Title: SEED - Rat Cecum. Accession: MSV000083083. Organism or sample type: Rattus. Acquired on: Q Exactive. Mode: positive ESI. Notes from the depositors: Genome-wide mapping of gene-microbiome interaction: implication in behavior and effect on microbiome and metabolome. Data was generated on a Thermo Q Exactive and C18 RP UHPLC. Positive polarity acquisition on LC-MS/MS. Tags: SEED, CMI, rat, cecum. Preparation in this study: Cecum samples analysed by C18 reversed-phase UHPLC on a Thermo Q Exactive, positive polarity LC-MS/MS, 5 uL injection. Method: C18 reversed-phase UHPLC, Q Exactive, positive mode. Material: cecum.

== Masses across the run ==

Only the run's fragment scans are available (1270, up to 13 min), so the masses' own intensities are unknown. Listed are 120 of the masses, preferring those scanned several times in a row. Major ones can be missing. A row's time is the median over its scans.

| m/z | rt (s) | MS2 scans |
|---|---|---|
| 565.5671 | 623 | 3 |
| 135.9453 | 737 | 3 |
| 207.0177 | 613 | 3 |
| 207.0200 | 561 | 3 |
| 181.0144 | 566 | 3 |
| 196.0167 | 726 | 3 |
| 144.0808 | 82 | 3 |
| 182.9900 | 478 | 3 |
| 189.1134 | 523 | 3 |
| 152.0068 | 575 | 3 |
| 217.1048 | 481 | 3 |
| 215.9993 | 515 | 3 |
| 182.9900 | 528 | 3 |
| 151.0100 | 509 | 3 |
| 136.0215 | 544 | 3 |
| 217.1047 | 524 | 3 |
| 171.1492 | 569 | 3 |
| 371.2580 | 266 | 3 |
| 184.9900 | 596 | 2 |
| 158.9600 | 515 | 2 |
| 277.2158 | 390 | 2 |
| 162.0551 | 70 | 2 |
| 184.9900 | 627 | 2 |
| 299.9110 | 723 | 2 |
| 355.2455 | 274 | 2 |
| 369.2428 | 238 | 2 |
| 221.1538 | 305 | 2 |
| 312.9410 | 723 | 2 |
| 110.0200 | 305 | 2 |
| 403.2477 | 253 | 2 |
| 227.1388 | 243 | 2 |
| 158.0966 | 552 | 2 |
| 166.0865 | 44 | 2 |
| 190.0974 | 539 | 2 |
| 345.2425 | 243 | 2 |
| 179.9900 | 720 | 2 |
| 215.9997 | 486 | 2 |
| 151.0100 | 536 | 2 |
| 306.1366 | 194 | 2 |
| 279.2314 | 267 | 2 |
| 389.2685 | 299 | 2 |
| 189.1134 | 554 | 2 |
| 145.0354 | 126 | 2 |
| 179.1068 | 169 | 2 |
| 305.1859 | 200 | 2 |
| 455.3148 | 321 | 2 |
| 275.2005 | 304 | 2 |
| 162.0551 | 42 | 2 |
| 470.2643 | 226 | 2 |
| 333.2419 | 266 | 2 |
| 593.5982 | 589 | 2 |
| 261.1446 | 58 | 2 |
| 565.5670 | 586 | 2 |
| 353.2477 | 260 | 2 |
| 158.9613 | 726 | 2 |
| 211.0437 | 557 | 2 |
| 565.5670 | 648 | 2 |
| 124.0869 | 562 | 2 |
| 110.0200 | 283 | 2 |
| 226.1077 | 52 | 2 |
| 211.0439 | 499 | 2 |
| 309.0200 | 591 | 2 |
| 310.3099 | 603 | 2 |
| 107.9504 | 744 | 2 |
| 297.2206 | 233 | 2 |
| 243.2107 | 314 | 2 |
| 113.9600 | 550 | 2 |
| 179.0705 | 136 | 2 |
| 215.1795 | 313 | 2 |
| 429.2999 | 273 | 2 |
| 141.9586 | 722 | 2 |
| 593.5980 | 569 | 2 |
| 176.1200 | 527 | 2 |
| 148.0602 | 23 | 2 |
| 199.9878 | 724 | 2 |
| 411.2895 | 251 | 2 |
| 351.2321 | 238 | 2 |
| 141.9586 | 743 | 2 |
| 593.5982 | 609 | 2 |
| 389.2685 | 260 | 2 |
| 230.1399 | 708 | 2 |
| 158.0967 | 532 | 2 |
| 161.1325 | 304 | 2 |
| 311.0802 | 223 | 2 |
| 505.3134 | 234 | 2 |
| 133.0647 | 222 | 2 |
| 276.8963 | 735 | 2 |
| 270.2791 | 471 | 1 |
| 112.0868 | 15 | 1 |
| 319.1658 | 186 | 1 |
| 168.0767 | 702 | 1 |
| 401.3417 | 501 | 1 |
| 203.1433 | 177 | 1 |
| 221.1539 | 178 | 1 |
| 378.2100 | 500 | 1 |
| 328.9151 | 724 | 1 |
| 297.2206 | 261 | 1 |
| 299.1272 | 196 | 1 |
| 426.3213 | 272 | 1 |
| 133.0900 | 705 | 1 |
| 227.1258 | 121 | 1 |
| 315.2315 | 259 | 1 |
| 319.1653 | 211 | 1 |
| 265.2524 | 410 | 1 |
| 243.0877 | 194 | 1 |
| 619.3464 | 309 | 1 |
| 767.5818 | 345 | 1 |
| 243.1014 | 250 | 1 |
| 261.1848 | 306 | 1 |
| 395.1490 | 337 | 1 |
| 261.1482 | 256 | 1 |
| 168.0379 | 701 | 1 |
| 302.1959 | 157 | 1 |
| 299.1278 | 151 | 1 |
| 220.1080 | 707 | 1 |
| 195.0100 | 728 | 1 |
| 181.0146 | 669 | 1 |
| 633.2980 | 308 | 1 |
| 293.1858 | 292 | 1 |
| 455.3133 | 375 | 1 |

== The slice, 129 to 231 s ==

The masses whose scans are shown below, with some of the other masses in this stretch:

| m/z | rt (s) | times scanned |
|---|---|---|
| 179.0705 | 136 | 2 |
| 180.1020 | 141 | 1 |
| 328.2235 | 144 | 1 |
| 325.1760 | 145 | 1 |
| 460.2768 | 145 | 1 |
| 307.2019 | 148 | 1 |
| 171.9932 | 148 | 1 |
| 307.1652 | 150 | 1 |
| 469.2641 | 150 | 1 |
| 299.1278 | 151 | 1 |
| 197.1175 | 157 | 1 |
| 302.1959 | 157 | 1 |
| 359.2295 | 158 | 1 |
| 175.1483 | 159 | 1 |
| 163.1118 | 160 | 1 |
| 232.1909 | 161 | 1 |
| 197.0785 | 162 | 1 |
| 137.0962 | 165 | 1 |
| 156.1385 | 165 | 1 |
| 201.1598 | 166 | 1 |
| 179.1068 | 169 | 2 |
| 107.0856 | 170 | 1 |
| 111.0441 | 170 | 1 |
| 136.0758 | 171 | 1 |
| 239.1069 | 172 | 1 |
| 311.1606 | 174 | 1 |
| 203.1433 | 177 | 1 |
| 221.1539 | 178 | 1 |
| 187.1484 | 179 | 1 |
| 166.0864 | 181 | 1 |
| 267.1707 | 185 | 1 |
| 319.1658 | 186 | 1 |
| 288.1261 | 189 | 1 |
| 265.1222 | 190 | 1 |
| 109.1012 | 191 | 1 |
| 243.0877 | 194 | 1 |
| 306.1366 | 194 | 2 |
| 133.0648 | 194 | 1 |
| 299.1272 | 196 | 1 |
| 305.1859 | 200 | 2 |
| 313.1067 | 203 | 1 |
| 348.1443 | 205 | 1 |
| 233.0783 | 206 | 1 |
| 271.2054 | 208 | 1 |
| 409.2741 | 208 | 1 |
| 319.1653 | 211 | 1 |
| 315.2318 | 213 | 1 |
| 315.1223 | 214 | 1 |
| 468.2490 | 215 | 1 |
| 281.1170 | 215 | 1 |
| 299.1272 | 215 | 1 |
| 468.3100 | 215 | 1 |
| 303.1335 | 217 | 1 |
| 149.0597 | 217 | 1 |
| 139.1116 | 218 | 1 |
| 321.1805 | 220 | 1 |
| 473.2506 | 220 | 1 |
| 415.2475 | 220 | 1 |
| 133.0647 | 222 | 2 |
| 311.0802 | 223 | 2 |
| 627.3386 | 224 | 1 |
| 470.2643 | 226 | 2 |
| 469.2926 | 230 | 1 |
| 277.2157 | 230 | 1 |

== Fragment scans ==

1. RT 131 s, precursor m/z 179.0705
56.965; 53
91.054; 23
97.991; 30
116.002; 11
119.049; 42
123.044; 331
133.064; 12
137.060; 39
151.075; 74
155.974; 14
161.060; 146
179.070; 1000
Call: C10H11O3+; most likely C10H10O3 as [M+H]+. No structure assigned. (p = 0.94).
Peak formulas, by exact mass: 179.070 precursor | 161.060 C10H9O2+ loss of H2O | 151.075 C9H11O2+ loss of CO | 137.060 C8H9O2+ loss of C2H2O | 123.044 C7H7O2+ loss of C3H4O | 119.049 C8H7O+ loss of C2H4O2 | 91.054 C7H7+ loss of C3H4O3
Chance of each structure for C10H10O3 [M+H]+: 18% 5,6-dihydroxy-2-methyl-2,3-dihydroinden-1-one, CC1Cc2cc(O)c(O)cc2C1=O | 4% 3-(3,4-dihydroxyphenyl)-2-methylprop-2-enal, CC(C=O)=Cc1ccc(O)c(O)c1 | 3% 6,7-dihydroxy-3,4-dihydro-2H-naphthalen-1-one, O=C1CCCc2cc(O)c(O)cc21 | 75% other

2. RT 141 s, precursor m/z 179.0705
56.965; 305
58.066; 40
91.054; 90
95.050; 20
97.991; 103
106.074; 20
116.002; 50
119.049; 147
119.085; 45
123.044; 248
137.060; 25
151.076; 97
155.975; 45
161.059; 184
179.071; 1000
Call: C10H11O3+; most likely C10H10O3 as [M+H]+. No structure assigned. (p = 0.76).
Peak formulas, by exact mass: 179.071 precursor | 161.059 C10H9O2+ loss of H2O | 151.076 C9H11O2+ loss of CO | 137.060 C8H9O2+ loss of C2H2O | 123.044 C7H7O2+ loss of C3H4O | 119.049 C8H7O+ loss of C2H4O2 | 95.050 C6H7O+ loss of C4H4O2 | 91.054 C7H7+ loss of C3H4O3
Chance of each structure for C10H10O3 [M+H]+: 9% 5,6-dihydroxy-2-methyl-2,3-dihydroinden-1-one, CC1Cc2cc(O)c(O)cc2C1=O | 5% Coniferyl aldehyde, COc1cc(C=CC=O)ccc1O | 86% other

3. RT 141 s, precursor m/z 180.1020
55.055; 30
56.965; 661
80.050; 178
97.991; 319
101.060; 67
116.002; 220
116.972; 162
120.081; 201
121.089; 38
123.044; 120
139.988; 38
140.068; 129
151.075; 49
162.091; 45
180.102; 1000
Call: Ion formula C10H14NO2+; adduct and structure open.

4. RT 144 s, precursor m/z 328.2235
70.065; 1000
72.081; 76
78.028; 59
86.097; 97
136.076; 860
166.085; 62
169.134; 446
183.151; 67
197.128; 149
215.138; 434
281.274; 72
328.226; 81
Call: Tentatively Ile-Pro-Val, CCC(C)C(N)C(=O)N1CCCC1C(=O)NC(C(=O)O)C(C)C or a related isomer (C16H29N3O4, [M+H]+). (p = 0.52).
Peak formulas, by exact mass: 328.226 precursor | 215.138 C10H19N2O3+ | 197.128 C10H17N2O2+ | 169.134 C9H17N2O+ | 136.076 C8H10NO+ | 86.097 C5H12N+ | 72.081 C4H10N+ | 70.065 C4H8N+

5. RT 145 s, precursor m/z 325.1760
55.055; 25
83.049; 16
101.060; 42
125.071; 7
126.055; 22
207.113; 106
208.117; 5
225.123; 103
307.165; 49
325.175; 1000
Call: Ion formula probably C16H25N2O5+. This scan alone may not settle the call. (p = 0.79).
Peak formulas, by exact mass: 325.175 precursor | 307.165 C16H23N2O4+ loss of H2O | 225.123 C11H17N2O3+ | 207.113 C11H15N2O2+ | 126.055 C6H8NO2+ | 125.071 C6H9N2O+ | 101.060 C5H9O2+ | 83.049 C5H7O+ | 55.055 C4H7+

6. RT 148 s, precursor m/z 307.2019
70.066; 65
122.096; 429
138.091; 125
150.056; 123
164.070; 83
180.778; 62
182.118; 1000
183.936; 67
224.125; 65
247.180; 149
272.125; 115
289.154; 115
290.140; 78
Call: C17H27N2O3+; most likely C17H26N2O3 as [M+H]+. No structure assigned. This scan alone may not settle the call. (p = 0.73).
Peak formulas, by exact mass: 247.180 C15H23N2O+ loss of C2H4O2 | 182.118 C10H16NO2+ | 164.070 C9H10NO2+ | 150.056 C8H8NO2+ | 138.091 C8H12NO+ | 122.096 C8H12N+ | 70.066 C4H8N+

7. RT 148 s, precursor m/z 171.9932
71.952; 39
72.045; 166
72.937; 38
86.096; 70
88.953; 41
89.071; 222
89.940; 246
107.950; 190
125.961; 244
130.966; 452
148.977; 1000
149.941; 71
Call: Reads as inorganic or metal-containing ion. (p = 0.80)

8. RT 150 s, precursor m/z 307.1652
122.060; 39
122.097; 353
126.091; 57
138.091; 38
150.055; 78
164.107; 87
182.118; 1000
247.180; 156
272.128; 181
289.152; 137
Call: Tentatively Benzoylecgonine, CN1C2CCC1C(C(=O)O)C(OC(=O)c1ccccc1)C2 (C16H19NO4, [M+NH4]+). This ion alone may not settle the call. (p = 0.52).
Peak formulas, by exact mass: 272.128 C16H18NO3+ loss of H2O + NH3 | 182.118 C10H16NO2+ | 164.107 C10H14NO+ | 150.055 C8H8NO2+ | 126.091 C7H12NO+ | 122.097 C8H12N+

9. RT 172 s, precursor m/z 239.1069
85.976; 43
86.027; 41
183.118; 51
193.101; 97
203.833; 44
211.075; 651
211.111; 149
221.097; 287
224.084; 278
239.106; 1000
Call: Ion formula C16H15O2+; adduct and structure open. (p = 1.00).
Peak formulas, by exact mass: 239.106 precursor | 224.084 C15H12O2+• | 221.097 C16H13O+ loss of H2O | 211.111 C15H15O+ loss of CO | 211.075 C14H11O2+ loss of C2H4 | 193.101 C15H13+ loss of CH2O2

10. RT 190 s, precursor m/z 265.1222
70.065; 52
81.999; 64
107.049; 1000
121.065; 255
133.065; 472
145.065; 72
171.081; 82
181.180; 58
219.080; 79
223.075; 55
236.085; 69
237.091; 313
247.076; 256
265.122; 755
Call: Ion formula C18H17O2+; adduct and structure open. (p = 1.00).
Peak formulas, by exact mass: 265.122 precursor | 237.091 C16H13O2+ loss of C2H4 | 223.075 C15H11O2+ loss of C3H6 | 219.080 C16H11O+ loss of C2H6O | 171.081 C12H11O+ loss of C6H6O | 145.065 C10H9O+ | 133.065 C9H9O+ | 121.065 C8H9O+ | 107.049 C7H7O+

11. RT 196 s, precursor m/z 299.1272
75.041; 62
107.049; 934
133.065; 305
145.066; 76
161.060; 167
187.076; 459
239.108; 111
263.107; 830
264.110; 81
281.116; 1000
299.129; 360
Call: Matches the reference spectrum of Enterolactone. Formula C18H18O4, ion [M+H]+, structure O=C1OCC(Cc2cccc(O)c2)C1Cc1cccc(O)c1. (Lignans, neolignans and related compounds / Furanoid lignans).
Peak formulas, by exact mass: 299.129 precursor | 281.116 C18H17O3+ loss of H2O | 263.107 C18H15O2+ loss of 2 H2O | 239.108 C16H15O2+ loss of C2H4O2 | 187.076 C12H11O2+ | 161.060 C10H9O2+ | 133.065 C9H9O+ | 107.049 C7H7O+ (*Cc1cccc(O)c1)

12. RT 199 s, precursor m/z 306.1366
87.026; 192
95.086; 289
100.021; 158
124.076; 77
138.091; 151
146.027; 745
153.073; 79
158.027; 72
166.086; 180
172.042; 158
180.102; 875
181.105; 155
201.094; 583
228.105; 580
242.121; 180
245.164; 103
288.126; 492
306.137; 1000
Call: C13H24NO5S+; most likely C13H23NO5S as [M+H]+. No structure assigned. (p = 0.96). Likely class: Carboxylic acids and derivatives.
Peak formulas, by exact mass: 306.137 precursor | 288.126 C13H22NO4S+ loss of H2O | 242.121 C12H20NO2S+ loss of CH2O2 + H2O | 228.105 C11H18NO2S+ loss of C2H6O3 | 201.094 C10H17O2S+ | 180.102 C10H14NO2+ | 172.042 C7H10NO2S+ | 166.086 C9H12NO2+ | 158.027 C6H8NO2S+ | 153.073 C9H13S+ | 146.027 C5H8NO2S+ | 138.091 C8H12NO+ | 124.076 C7H10NO+ | 100.021 C4H6NS+ | 95.086 C7H11+ | 87.026 C4H7S+

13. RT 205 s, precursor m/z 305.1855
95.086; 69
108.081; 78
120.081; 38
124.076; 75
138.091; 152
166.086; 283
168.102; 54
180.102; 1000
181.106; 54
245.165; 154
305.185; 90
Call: Ion formula C17H25N2O3+; adduct and structure open. (p = 0.98).
Peak formulas, by exact mass: 305.185 precursor | 245.165 C15H21N2O+ loss of C2H4O2 | 180.102 C10H14NO2+ | 168.102 C9H14NO2+ | 166.086 C9H12NO2+ | 138.091 C8H12NO+ | 124.076 C7H10NO+ | 108.081 C7H10N+ | 95.086 C7H11+

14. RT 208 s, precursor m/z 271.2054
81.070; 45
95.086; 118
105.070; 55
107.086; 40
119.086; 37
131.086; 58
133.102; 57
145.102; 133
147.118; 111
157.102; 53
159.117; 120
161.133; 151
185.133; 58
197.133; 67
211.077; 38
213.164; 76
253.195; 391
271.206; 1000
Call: Ion formula C19H27O+; adduct and structure open. (p = 1.00). Likely class: Steroids and steroid derivatives.
Peak formulas, by exact mass: 271.206 precursor | 253.195 C19H25+ loss of H2O | 213.164 C16H21+ loss of C3H6O | 197.133 C15H17+ loss of C4H10O | 185.133 C14H17+ loss of C5H10O | 161.133 C12H17+ | 159.117 C12H15+ | 157.102 C12H13+ | 147.118 C11H15+ | 145.102 C11H13+ | 133.102 C10H13+ | 131.086 C10H11+ | 119.086 C9H11+ | 107.086 C8H11+ | 105.070 C8H9+ | 95.086 C7H11+ | 81.070 C6H9+

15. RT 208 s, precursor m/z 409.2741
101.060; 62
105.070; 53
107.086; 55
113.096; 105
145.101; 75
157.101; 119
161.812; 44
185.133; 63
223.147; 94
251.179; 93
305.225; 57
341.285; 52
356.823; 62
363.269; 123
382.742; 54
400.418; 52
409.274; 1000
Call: Ion formula probably C27H37O3+. (p = 0.84).
Peak formulas, by exact mass: 409.274 precursor | 363.269 C26H35O+ loss of CH2O2 | 251.179 C19H23+ | 223.147 C17H19+ | 185.133 C14H17+ | 157.101 C12H13+ | 145.101 C11H13+ | 113.096 C7H13O+ | 107.086 C8H11+ | 105.070 C8H9+ | 101.060 C5H9O2+

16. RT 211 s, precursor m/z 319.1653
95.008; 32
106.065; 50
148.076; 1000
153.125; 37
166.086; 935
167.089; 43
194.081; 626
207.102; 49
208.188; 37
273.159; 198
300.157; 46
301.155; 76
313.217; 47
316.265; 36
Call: C17H23N2O4+; most likely C17H22N2O4 as [M+H]+. No structure assigned. (p = 0.95).
Peak formulas, by exact mass: 301.155 C17H21N2O3+ loss of H2O | 273.159 C16H21N2O2+ loss of CH2O2 | 207.102 C12H15O3+ | 194.081 C10H12NO3+ | 166.086 C9H12NO2+ | 148.076 C9H10NO+ | 106.065 C7H8N+

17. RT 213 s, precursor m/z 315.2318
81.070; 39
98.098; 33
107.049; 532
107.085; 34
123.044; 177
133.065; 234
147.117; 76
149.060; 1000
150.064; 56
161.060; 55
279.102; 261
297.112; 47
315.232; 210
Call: Ion formula C21H31O2+; adduct and structure open. (p = 0.98).
Peak formulas, by exact mass: 315.232 precursor | 161.060 C10H9O2+ | 149.060 C9H9O2+ | 147.117 C11H15+ | 133.065 C9H9O+ | 123.044 C7H7O2+ | 107.049 C7H7O+

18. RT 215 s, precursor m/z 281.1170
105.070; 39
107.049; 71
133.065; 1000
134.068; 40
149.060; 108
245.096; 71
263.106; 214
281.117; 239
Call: Ion formula C18H17O3+; adduct and structure open. (p = 0.98). Likely class: Furanoid lignans.
Peak formulas, by exact mass: 281.117 precursor | 263.106 C18H15O2+ loss of H2O | 245.096 C18H13O+ loss of 2 H2O | 149.060 C9H9O2+ | 133.065 C9H9O+ | 107.049 C7H7O+

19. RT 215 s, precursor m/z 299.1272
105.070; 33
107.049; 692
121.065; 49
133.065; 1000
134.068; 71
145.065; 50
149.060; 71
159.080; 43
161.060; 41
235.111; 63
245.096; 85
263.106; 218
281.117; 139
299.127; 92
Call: Enterolactone, C18H18O4, [M+H]+, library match (level 2). SMILES O1CC(Cc2cccc(O)c2)C(Cc2cccc(O)c2)C1=O A positional isomer or stereoisomer could give the same spectrum. Class: Lignans, neolignans and related compounds > Furanoid lignans.
Peak formulas, by exact mass: 299.127 precursor | 281.117 C18H17O3+ loss of H2O | 263.106 C18H15O2+ loss of 2 H2O | 245.096 C18H13O+ loss of 3 H2O | 235.111 C17H15O+ loss of CH2O2 + H2O | 161.060 C10H9O2+ | 159.080 C11H11O+ | 149.060 C9H9O2+ | 145.065 C10H9O+ | 133.065 C9H9O+ | 121.065 C8H9O+ | 107.049 C7H7O+ (*Cc1cccc(O)c1) | 105.070 C8H9+

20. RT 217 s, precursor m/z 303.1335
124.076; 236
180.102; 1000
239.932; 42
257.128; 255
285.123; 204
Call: C16H19N2O4+; most likely C16H18N2O4 as [M+H]+. No structure assigned. (p = 0.77).
Peak formulas, by exact mass: 285.123 C16H17N2O3+ loss of H2O | 257.128 C15H17N2O2+ loss of CH2O2 | 180.102 C10H14NO2+ | 124.076 C7H10NO+

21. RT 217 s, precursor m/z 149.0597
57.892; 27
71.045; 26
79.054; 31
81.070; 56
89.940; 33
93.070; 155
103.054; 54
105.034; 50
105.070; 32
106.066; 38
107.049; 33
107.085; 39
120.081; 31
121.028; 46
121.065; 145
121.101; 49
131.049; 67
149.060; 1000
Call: Precursor ion composition C9H9O2+; no structure assigned.
Peak formulas, by exact mass: 149.060 precursor | 131.049 C9H7O+ loss of H2O | 121.065 C8H9O+ loss of CO | 121.028 C7H5O2+ loss of C2H4 | 107.049 C7H7O+ loss of C2H2O | 105.070 C8H9+ loss of CO2 | 105.034 C7H5O+ loss of C2H4O | 103.054 C8H7+ loss of CH2O2 | 93.070 C7H9+ loss of C2O2 | 79.054 C6H7+ loss of C3H2O2

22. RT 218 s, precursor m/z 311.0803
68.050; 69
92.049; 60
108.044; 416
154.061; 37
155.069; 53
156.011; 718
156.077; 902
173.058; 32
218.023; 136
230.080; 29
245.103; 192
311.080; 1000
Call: [M+H]+ of Sulfadimethoxine (C12H14N4O4S); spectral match. COc1cc(NS(=O)(=O)c2ccc(N)cc2)nc(OC)n1 The isomer Sulfadoxine (COc1ncnc(NS(=O)(=O)c2ccc(N)cc2)c1OC) fits about as well.
Peak formulas, by exact mass: 311.080 precursor | 245.103 C12H13N4O2+ loss of H2O2S | 218.023 C6H8N3O4S+ loss of C6H7N | 156.077 C6H10N3O2+ | 156.011 C6H6NO2S+ | 154.061 C6H8N3O2+ | 108.044 C6H6NO+ | 92.049 C6H6N+

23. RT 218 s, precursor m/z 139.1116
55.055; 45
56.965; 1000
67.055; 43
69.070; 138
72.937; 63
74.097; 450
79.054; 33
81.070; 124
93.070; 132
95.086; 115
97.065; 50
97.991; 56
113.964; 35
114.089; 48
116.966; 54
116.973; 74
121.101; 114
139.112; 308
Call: Ion formula C9H15O+; adduct and structure open. Some main peaks are unassigned, so the spectrum may be mixed.

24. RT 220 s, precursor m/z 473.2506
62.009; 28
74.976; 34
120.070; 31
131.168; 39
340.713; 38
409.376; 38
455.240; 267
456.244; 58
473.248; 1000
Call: Precursor loses H2O to 455.240. Tentative formulas, best first: C25H38NaO7+, score 0.33; C22H37N2O9+, score 0.11. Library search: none.

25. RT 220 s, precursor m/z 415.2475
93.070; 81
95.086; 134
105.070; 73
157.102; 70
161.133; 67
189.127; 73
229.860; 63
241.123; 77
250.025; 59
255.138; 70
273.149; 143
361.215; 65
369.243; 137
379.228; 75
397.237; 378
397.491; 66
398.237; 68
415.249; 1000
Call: Ion formula C25H35O5+; adduct and structure open. (p = 0.99).
Peak formulas, by exact mass: 415.249 precursor | 397.237 C25H33O4+ loss of H2O | 379.228 C25H31O3+ loss of 2 H2O | 369.243 C24H33O3+ loss of CH2O2 | 361.215 C25H29O2+ loss of 3 H2O | 273.149 C17H21O3+ | 255.138 C17H19O2+ | 241.123 C16H17O2+ | 189.127 C13H17O+ | 161.133 C12H17+ | 157.102 C12H13+ | 105.070 C8H9+ | 95.086 C7H11+ | 93.070 C7H9+

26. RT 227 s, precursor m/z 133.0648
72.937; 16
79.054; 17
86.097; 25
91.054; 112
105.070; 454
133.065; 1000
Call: Ion formula C9H9O+; adduct and structure open. (p = 1.00).
Peak formulas, by exact mass: 133.065 precursor | 105.070 C8H9+ loss of CO | 91.054 C7H7+ loss of C2H2O

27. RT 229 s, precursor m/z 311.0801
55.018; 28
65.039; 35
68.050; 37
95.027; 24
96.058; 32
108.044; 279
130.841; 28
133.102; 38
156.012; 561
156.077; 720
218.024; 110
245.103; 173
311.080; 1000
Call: Level 2: Sulfadimethoxine | C12H14N4O4S | [M+H]+ | c1cc(S(=O)(=O)Nc2cc(OC)nc(OC)n2)ccc1N. Class: Benzene and substituted derivatives.
Peak formulas, by exact mass: 311.080 precursor | 245.103 C12H13N4O2+ loss of H2O2S | 218.024 C6H8N3O4S+ (*S(=O)(=O)Nc1cc(OC)nc(OC)n1) | 156.077 C6H10N3O2+ (*Nc1cc(OC)nc(OC)n1) | 156.012 C6H6NO2S+ (*S(=O)(=O)c1ccc(N)cc1) | 108.044 C6H6NO+

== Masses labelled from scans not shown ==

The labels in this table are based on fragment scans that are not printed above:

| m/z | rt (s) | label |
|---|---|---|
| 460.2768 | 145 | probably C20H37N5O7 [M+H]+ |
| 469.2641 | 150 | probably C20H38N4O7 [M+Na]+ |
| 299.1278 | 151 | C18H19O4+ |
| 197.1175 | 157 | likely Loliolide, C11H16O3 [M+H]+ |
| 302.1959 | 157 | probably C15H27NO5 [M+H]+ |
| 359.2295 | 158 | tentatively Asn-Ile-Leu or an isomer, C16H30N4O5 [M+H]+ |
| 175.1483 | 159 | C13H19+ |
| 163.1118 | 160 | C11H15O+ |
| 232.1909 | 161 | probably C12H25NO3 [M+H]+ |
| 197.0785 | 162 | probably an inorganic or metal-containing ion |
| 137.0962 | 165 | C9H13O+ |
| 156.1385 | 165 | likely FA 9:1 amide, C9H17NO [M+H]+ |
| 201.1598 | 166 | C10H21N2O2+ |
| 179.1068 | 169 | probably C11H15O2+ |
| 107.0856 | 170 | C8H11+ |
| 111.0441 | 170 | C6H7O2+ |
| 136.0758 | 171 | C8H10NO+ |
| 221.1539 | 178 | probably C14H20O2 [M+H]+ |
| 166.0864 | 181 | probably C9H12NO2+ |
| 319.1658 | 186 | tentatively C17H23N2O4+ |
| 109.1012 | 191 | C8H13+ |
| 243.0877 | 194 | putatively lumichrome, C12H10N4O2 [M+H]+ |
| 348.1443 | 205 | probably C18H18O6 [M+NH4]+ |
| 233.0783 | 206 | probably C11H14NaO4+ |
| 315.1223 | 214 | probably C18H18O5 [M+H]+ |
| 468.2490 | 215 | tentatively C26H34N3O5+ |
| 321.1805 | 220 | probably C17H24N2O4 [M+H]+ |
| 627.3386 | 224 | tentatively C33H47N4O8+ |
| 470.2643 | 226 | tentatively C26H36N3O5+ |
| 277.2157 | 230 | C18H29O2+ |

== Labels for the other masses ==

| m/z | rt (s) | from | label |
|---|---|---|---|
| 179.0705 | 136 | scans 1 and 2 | probably C10H10O3 [M+H]+ |
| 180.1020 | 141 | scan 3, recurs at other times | probably C10H14NO2+ (perhaps background, or a peak's tail) |
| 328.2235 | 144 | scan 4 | tentatively Ile-Pro-Val or an isomer, C16H29N3O4 [M+H]+ |
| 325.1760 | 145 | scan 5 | tentatively C16H25N2O5+ |
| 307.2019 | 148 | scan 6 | probably C17H26N2O3 [M+H]+ |
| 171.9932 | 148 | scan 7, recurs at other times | probably an inorganic or metal-containing ion (perhaps background, or a peak's tail) |
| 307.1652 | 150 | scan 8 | tentatively Benzoylecgonine, C16H19NO4 [M+NH4]+ |
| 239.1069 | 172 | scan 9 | C16H15O2+ |
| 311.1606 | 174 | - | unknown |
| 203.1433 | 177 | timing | probably [M+H-H2O]+ of the molecule that gives 221.1539 (C14H20O2) |
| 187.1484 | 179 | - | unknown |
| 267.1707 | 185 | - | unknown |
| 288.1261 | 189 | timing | probably [M+H-H2O]+ of the molecule that gives 306.1366 (C13H23NO5S) |
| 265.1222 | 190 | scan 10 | C18H17O2+ |
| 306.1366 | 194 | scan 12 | probably C13H23NO5S [M+H]+ |
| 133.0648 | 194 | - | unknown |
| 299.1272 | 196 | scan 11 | putatively Enterolactone, C18H18O4 [M+H]+ |
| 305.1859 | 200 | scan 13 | C17H25N2O3+ |
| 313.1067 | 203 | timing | probably [M+H-H2O]+ of the molecule that gives 348.1443 (C18H18O6) |
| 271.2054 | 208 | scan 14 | C19H27O+ |
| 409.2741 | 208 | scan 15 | tentatively C27H37O3+ |
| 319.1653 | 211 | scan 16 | probably C17H22N2O4 [M+H]+ |
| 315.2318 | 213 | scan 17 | C21H31O2+ |
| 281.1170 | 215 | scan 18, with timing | probably [M+H-H2O]+ of the molecule that gives 299.1272 (putatively Enterolactone) |
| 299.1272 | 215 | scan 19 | putatively Enterolactone, C18H18O4 [M+H]+ |
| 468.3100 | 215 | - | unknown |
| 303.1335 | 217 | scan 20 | probably C16H18N2O4 [M+H]+ |
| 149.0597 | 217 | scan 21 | C9H9O2+ |
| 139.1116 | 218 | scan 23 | probably C9H15O+ (the spectrum may be mixed) |
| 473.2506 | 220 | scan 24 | unknown |
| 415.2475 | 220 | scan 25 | C25H35O5+ |
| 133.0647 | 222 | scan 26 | C9H9O+ |
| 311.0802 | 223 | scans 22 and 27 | putatively Sulfadimethoxine or an isomer, C12H14N4O4S [M+H]+, often an added standard |
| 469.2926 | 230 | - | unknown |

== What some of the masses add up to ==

- At 178 s, 2 masses probably come from one molecule, C14H20O2: 221.1539 [M+H]+ and 203.1433 [M+H-H2O]+.
- At 194 s, 2 masses probably come from one molecule, C13H23NO5S: 306.1366 [M+H]+ and 288.1261 [M+H-H2O]+.
- At 205 s, 2 masses probably come from one molecule, C18H18O6: 348.1443 [M+NH4]+ and 313.1067 [M+H-H2O]+.
- At 215 s, 2 masses probably come from one molecule, putatively Enterolactone (C18H18O4): 299.1272 [M+H]+ and 281.1170 [M+H-H2O]+.